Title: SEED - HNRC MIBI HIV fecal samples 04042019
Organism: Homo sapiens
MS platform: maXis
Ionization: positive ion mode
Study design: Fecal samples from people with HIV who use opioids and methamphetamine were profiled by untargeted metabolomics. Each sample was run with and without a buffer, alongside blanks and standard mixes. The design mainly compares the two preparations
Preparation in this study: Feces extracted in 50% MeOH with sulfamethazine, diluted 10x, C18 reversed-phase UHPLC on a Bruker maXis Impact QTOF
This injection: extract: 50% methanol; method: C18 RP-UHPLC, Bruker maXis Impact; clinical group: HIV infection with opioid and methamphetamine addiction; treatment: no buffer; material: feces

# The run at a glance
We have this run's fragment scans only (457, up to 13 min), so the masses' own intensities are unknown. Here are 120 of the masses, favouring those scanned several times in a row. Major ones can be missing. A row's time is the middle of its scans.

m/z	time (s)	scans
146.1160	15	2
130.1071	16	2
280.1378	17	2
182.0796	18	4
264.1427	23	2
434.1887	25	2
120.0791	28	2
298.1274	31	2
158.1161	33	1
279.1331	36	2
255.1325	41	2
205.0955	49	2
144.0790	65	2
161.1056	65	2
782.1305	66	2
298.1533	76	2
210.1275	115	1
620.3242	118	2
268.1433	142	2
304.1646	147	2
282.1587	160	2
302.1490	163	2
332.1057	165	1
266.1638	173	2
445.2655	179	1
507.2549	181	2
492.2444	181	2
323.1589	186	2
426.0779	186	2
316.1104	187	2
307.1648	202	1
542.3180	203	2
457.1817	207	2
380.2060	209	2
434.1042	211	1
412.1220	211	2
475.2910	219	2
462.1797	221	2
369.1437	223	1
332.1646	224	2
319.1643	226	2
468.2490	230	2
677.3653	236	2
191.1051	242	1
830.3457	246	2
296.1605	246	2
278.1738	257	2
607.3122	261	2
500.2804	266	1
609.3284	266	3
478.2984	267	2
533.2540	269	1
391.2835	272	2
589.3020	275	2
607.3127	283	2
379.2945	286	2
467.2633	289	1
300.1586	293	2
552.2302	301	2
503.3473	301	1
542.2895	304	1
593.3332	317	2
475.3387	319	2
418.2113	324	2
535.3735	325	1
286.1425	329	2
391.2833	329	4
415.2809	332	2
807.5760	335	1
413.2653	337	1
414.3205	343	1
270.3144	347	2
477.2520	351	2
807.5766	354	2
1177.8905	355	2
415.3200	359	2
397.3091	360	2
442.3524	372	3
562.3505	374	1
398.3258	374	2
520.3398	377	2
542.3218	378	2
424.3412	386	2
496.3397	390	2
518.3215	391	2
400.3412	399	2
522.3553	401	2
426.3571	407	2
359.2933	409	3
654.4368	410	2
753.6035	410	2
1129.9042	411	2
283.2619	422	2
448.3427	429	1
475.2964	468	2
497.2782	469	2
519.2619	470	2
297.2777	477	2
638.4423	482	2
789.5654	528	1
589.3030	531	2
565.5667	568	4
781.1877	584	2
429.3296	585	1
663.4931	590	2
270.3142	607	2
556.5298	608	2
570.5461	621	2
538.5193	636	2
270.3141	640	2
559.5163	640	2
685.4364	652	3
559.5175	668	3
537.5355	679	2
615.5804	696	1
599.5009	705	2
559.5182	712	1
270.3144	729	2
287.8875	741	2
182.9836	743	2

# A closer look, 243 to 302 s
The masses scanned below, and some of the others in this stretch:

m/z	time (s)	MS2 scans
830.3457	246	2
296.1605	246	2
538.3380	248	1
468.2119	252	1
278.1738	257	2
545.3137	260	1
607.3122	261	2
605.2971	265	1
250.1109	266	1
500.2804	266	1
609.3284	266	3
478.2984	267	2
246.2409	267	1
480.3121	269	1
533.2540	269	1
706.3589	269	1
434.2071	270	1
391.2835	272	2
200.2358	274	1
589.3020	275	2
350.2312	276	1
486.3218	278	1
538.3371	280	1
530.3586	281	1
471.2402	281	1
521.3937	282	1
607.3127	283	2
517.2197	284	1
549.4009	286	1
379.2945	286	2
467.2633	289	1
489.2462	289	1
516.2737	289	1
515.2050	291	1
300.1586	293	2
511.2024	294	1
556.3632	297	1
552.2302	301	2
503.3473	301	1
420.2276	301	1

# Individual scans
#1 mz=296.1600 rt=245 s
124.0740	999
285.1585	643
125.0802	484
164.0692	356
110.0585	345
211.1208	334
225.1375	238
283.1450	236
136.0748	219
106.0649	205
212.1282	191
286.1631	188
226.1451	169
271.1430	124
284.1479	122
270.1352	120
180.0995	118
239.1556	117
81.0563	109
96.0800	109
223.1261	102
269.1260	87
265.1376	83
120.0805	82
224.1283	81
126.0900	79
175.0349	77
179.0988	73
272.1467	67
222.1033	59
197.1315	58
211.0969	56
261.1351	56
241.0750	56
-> Small ions: 120.0805 C8H10N+, 106.0649 C7H8N+, 96.0800 C6H10N+.

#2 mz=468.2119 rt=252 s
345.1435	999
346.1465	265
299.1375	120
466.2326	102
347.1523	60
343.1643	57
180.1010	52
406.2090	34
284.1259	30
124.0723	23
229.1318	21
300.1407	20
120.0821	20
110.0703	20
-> Best ion formula, uncertain: C25H30N3O6+.
Annotated peaks:
  299.1375 C17H19N2O3+
  180.1010 C10H14NO2+

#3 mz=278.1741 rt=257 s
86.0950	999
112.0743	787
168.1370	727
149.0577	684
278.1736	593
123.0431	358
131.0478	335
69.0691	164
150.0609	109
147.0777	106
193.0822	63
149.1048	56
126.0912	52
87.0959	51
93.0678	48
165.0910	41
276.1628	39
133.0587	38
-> [M+H]+ of C16H23NO3, probably O=C(CCCCc1ccc(O)c(O)c1)N1CCCCC1. Likely class: Piperidines.
Annotated peaks:
  278.1736 precursor
  168.1370 C10H18NO+ (piece *CCCCC(=O)N1CCCCC1)
  149.0577 C9H9O2+
  147.0777 C10H11O+
  131.0478 C9H7O+
  126.0912 C7H12NO+ (piece *CC(=O)N1CCCCC1)
  123.0431 C7H7O2+ (piece *Cc1ccc(O)c(O)c1)
  112.0743 C6H10NO+ (piece *C(=O)N1CCCCC1)
  93.0678 C7H9+
  86.0950 C5H12N+ (piece *N1CCCCC1)
  69.0691 C5H9+
Structure candidates for C16H23NO3 [M+H]+, most likely first:
  O=C(CCCCc1ccc(O)c(O)c1)N1CCCCC1 (0.75)
  not listed (0.25)

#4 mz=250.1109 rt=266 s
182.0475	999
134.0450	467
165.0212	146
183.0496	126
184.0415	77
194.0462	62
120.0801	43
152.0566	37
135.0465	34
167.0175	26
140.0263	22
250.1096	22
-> C11H16N5S+; most likely C11H15N5S as [M+H]+. No structure assigned. Likely class: Imidazopyrimidines.
Annotated peaks:
  250.1096 precursor
  194.0462 C7H8N5S+ (C4H8 lost)
  182.0475 C6H8N5S+ (C5H8 lost)
  165.0212 C6H5N4S+ (C5H11N lost)
  134.0450 C5H4N5+
  120.0801 C8H10N+
Structure candidates for C11H15N5S [M+H]+, most likely first:
  N-(3-methylbut-2-enyl)-2-methylsulfanyl-7H-purin-6-amine, CSc1nc(NCC=C(C)C)c2[nH]cnc2n1 (0.34)
  not listed (0.66)

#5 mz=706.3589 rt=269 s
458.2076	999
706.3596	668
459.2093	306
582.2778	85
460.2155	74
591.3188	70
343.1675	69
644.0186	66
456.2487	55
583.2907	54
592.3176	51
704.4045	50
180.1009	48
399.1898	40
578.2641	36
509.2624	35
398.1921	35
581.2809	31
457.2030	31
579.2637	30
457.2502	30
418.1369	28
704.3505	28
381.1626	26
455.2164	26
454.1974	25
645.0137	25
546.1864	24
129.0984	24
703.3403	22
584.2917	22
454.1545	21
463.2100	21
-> Formula candidates: C40H52NO10+, score 0.10.

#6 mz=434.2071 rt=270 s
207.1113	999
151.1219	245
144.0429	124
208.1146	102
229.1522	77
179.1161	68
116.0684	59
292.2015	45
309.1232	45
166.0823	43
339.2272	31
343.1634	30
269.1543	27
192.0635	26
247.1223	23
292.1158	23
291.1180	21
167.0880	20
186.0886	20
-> Small ions: 151.1219 C9H15N2+, 116.0684 C5H10NO2+.

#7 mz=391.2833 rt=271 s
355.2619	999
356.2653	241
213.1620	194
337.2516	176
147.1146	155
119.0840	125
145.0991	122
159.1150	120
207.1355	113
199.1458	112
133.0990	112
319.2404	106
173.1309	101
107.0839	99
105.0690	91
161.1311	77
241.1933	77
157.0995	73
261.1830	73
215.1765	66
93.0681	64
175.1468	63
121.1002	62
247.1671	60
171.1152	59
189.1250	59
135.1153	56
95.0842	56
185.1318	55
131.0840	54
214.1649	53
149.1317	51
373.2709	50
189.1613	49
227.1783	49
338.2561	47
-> [M+H-H2O]+ of cholic acid (C24H40O5); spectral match. CC(CCC(=O)O)C1CCC2C3C(O)CC4CC(O)CCC4(C)C3CC(O)C12C. Class: Lipids and lipid-like molecules / Steroids and steroid derivatives.
Annotated peaks:
  373.2709 C24H37O3+ (H2O lost)
  355.2619 C24H35O2+ (2 H2O lost)
  337.2516 C24H33O+ (3 H2O lost)
  319.2404 C24H31+
  261.1830 C17H25O2+
  247.1671 C16H23O2+
  241.1933 C18H25+
  227.1783 C17H23+
  215.1765 C16H23+
  213.1620 C16H21+
  207.1355 C13H19O2+
  199.1458 C15H19+
  189.1613 C14H21+
  189.1250 C13H17O+
  185.1318 C14H17+
  175.1468 C13H19+
  173.1309 C13H17+
  171.1152 C13H15+
  161.1311 C12H17+
  159.1150 C12H15+
  157.0995 C12H13+
  149.1317 C11H17+
  147.1146 C11H15+
  145.0991 C11H13+
  135.1153 C10H15+
  133.0990 C10H13+
  131.0840 C10H11+
  121.1002 C9H13+
  119.0840 C9H11+
  107.0839 C8H11+
  105.0690 C8H9+

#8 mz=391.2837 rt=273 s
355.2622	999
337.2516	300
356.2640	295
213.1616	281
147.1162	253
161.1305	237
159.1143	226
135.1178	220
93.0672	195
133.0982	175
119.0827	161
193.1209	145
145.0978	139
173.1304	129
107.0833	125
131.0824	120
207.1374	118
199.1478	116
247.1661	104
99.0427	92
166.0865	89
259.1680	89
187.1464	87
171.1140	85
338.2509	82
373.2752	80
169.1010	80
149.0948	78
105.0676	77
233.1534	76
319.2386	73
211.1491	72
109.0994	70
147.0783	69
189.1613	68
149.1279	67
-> Level 2: cholic acid | C24H40O5 | [M+H-H2O]+ | CC(CCC(=O)O)C1CCC2C3C(O)CC4CC(O)CCC4(C)C3CC(O)C12C Alternative with the same formula: 1beta,3alpha,7alpha-Trihydroxy-5beta-cholan-24-oic Acid (CC(CCC(=O)O)C1CCC2C3C(O)CC4CC(O)CC(O)C4(C)C3CCC12C). Compound class: Lipids and lipid-like molecules > Steroids and steroid derivatives.
Annotated peaks:
  355.2622 C24H35O2+ (2 H2O lost)
  337.2516 C24H33O+ (3 H2O lost)
  319.2386 C24H31+
  259.1680 C17H23O2+
  247.1661 C16H23O2+
  213.1616 C16H21+
  207.1374 C13H19O2+
  199.1478 C15H19+
  193.1209 C12H17O2+
  189.1613 C14H21+
  187.1464 C14H19+
  173.1304 C13H17+
  171.1140 C13H15+
  161.1305 C12H17+
  159.1143 C12H15+
  149.0948 C10H13O+
  147.1162 C11H15+
  109.0994 C8H13+
  107.0833 C8H11+
  105.0676 C8H9+

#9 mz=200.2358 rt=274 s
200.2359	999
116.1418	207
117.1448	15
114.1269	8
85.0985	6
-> Ion formula C13H30N+; adduct and structure open. Likely class: Organonitrogen compounds.
Annotated peaks:
  200.2359 precursor
  116.1418 C7H18N+ (C6H12 lost)
  114.1269 C7H16N+ (C6H14 lost)

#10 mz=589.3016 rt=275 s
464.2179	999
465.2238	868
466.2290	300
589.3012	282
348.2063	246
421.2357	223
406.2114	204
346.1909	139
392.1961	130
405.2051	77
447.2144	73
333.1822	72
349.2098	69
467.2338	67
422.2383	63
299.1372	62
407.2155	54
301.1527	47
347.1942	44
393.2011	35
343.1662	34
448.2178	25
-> C33H41N4O6+; most likely C33H40N4O6 as [M+H]+. No structure assigned. Likely class: Tetrapyrroles and derivatives.
Annotated peaks:
  589.3012 precursor
  465.2238 C28H33O6+
  464.2179 C31H30NO3+
  447.2144 C28H31O5+
  348.2063 C22H26N3O+
  333.1822 C23H25O2+
  301.1527 C17H21N2O3+
  299.1372 C17H19N2O3+
Structure candidates for C33H40N4O6 [M+H]+, most likely first:
  CC=C1C(=CC2=NC(=Cc3[nH]c(CC4NC(=O)C(CC)=C4C)c(C)c3CCC(=O)O)C(CCC(=O)O)=C2C)NC(=O)C1C (in silico) (0.13)
  not listed (0.87)

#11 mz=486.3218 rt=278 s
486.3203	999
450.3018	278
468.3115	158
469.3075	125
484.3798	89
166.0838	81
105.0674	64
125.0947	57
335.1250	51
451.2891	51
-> Ion formula C29H44NO5+; adduct and structure open. This scan alone may not settle the call.

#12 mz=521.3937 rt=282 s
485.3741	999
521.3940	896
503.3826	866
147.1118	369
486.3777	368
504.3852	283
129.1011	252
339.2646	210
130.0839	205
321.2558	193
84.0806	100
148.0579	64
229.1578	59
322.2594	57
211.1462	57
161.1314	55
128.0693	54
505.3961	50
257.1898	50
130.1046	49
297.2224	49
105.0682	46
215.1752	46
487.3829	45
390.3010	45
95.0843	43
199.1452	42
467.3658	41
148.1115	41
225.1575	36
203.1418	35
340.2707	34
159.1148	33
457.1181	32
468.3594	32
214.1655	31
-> [M+H]+, C30H52N2O5, CC(CCC(=O)NC(CCCCN)C(=O)O)C1CCC2C3CCC4CC(O)CCC4(C)C3CC(O)C12C, Lys-DCA [level 2] Could also be Lys-CDCA (CC(CCC(=O)NC(CCCCN)C(=O)O)C1CCC2C3C(O)CC4CC(O)CCC4(C)C3CCC12C).
Annotated peaks:
  521.3940 precursor
  503.3826 C30H51N2O4+ (H2O lost)
  467.3658 C28H51O5+ (C2H2N2 lost)
  257.1898 C18H25O+
  229.1578 C16H21O+
  211.1462 C16H19+
  203.1418 C14H19O+
  199.1452 C15H19+
  161.1314 C12H17+
  159.1148 C12H15+
  148.1115 C10H14N+
  147.1118 C6H15N2O2+
  130.0839 C6H12NO2+
  129.1011 C6H13N2O+
  128.0693 C6H10NO2+
  84.0806 C5H10N+

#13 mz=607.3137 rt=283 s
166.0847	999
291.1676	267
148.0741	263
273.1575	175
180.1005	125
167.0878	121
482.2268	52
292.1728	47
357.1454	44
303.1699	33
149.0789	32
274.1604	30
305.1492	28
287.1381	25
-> C33H43N4O7+; most likely C33H42N4O7 as [M+H]+. No structure assigned. Likely class: Tetrapyrroles and derivatives.
Annotated peaks:
  357.1454 C24H21O3+
  291.1676 C16H23N2O3+
  273.1575 C16H21N2O2+
  180.1005 C10H14NO2+
  166.0847 C9H12NO2+
  148.0741 C9H10NO+

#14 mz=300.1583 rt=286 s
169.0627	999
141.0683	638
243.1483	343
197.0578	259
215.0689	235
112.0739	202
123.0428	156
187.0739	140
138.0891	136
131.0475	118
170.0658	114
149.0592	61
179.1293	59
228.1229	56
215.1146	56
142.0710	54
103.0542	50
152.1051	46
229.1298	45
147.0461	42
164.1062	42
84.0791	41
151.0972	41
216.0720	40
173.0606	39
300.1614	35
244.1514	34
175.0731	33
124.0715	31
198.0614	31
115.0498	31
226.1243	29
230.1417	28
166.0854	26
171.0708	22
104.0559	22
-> [M+H]+ of C18H21NO3; best candidate, uncertain: O=C(C=CC=CC=Cc1ccc(O)c(O)c1)N1CCCCC1.
Annotated peaks:
  215.0689 C13H11O3+ (C5H11N lost)
  197.0578 C13H9O2+
  187.0739 C12H11O2+
  169.0627 C12H9O+
  164.1062 C10H14NO+
  152.1051 C9H14NO+
  149.0592 C9H9O2+
  141.0683 C11H9+
  138.0891 C8H12NO+
  131.0475 C9H7O+
  123.0428 C7H7O2+
  112.0739 C6H10NO+
  103.0542 C8H7+
  84.0791 C5H10N+
Structure candidates for C18H21NO3 [M+H]+, most likely first:
  O=C(C=CC=CC=Cc1ccc(O)c(O)c1)N1CCCCC1 (0.52)
  not listed (0.48)

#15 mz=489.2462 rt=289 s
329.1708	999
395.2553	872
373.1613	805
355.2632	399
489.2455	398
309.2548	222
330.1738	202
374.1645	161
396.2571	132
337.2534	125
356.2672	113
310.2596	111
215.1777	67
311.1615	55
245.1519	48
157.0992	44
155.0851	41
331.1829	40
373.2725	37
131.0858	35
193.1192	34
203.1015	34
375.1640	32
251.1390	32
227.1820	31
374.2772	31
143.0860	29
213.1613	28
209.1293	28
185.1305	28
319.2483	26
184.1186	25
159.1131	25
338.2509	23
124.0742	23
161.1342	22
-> C25H38NaO8+; most likely C25H38O8 as [M+Na]+. No structure assigned. This scan alone may not settle the call.
Annotated peaks:
  489.2455 precursor
  373.1613 C19H26NaO6+
  311.1615 C18H24NaO3+
  245.1519 C16H21O2+
  215.1777 C16H23+
  157.0992 C12H13+
  155.0851 C12H11+
Structure candidates for C25H38O8 [M+Na]+, most likely first:
  CCC(C)(C)C(=O)OC1CC(C(=O)O)C=C2C=CC(C)C(CCC(O)CC(O)CC(=O)O)C21 (0.19)
  not listed (0.81)

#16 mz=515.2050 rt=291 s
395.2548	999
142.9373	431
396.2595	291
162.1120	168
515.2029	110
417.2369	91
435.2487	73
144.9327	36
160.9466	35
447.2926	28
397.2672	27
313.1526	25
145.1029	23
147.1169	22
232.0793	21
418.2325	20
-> Best ion formula, uncertain: C29H33ClN2NaO3+. This ion alone may not settle the call. Much of the strong signal is not assigned to this ion.

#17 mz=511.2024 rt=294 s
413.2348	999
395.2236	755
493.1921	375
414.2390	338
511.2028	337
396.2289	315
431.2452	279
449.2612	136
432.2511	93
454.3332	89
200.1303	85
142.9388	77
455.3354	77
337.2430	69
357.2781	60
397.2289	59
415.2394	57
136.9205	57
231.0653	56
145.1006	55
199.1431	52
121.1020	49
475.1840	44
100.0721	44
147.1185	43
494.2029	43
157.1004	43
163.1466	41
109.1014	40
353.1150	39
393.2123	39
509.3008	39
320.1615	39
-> Formula candidates: C23H35N4O5S2+, score 0.10. Losses from the precursor: SO3 to 431.2452. Small ions: 145.1006 C11H13+.

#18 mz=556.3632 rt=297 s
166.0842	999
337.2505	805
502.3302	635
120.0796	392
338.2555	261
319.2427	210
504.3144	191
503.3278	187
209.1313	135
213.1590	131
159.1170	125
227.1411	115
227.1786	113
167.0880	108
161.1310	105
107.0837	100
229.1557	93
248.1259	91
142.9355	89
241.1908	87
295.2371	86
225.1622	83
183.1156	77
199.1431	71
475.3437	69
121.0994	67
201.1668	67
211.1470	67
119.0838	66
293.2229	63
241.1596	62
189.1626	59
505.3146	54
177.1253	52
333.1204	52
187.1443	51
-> Tentative: Phe-CA (C33H49NO6, [M+H]+), C1(O)CC2C(C(O)CC3CC(O)CCC32C)C2CCC(C(C)CCC(=O)NC(Cc3ccccc3)C(=O)O)C12C, or a close isomer.
Annotated peaks:
  502.3302 C33H44NO3+ (3 H2O lost)
  337.2505 C24H33O+
  319.2427 C17H35O5+
  295.2371 C22H31+
  293.2229 C22H29+
  248.1259 C14H18NO3+
  241.1908 C18H25+
  229.1557 C16H21O+
  227.1786 C17H23+
  227.1411 C16H19O+
  225.1622 C17H21+
  211.1470 C16H19+
  209.1313 C16H17+
  183.1156 C14H15+
  166.0842 C9H12NO2+
  121.0994 C9H13+
  120.0796 C8H10N+
  119.0838 C9H11+
  107.0837 C8H11+

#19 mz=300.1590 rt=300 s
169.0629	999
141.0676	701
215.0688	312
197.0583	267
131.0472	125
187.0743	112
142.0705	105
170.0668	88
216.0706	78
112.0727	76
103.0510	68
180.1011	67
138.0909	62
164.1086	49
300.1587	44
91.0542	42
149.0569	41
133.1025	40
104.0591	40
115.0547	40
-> Ion formula C18H22NO3+; adduct and structure open.
Annotated peaks:
  300.1587 precursor
  215.0688 C13H11O3+ (C5H11N lost)
  197.0583 C13H9O2+
  187.0743 C12H11O2+
  180.1011 C10H14NO2+
  169.0629 C12H9O+
  149.0569 C9H9O2+
  141.0676 C11H9+
  138.0909 C8H12NO+
  131.0472 C9H7O+
  91.0542 C7H7+

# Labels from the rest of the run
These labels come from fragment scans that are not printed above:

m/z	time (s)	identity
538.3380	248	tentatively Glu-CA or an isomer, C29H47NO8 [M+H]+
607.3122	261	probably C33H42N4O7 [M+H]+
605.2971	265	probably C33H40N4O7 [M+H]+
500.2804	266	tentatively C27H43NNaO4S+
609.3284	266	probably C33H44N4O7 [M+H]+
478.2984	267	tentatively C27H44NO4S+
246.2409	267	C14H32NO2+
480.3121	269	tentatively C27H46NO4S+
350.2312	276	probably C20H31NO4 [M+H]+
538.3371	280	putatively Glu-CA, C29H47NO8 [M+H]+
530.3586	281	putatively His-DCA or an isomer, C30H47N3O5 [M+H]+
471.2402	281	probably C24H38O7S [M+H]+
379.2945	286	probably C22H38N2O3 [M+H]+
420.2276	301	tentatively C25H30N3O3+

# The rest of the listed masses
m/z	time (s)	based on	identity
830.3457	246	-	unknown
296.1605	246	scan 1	unknown
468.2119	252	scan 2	tentatively C25H30N3O6+
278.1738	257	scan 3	likely O=C(CCCCc1ccc(O)c(O)c1)N1CCCCC1, C16H23NO3 [M+H]+
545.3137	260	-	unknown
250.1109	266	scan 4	probably C11H15N5S [M+H]+
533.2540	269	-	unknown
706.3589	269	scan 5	unknown
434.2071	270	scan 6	unknown
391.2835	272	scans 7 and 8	putatively cholic acid, C24H40O5 [M+H-H2O]+
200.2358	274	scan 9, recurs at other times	C13H30N+ (perhaps background, or a peak's tail)
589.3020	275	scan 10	probably C33H40N4O6 [M+H]+
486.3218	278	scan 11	probably C29H44NO5+
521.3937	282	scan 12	putatively Lys-DCA or an isomer, C30H52N2O5 [M+H]+
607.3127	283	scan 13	probably C33H42N4O7 [M+H]+
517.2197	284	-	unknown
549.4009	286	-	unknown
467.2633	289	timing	probably [M+H]+ of the molecule that gives 489.2462 (C25H38O8)
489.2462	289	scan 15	probably C25H38O8 [M+Na]+
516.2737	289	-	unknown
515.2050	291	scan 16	tentatively C29H33ClN2NaO3+ (the spectrum may be mixed)
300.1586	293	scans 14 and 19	tentatively O=C(C=CC=CC=Cc1ccc(O)c(O)c1)N1CCCCC1, C18H21NO3 [M+H]+
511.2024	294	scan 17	unknown
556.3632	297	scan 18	tentatively Phe-CA or an isomer, C33H49NO6 [M+H]+
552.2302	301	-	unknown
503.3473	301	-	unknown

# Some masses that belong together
- At 289 s, 2 masses probably come from one molecule, C25H38O8: 489.2462 [M+Na]+ and 467.2633 [M+H]+.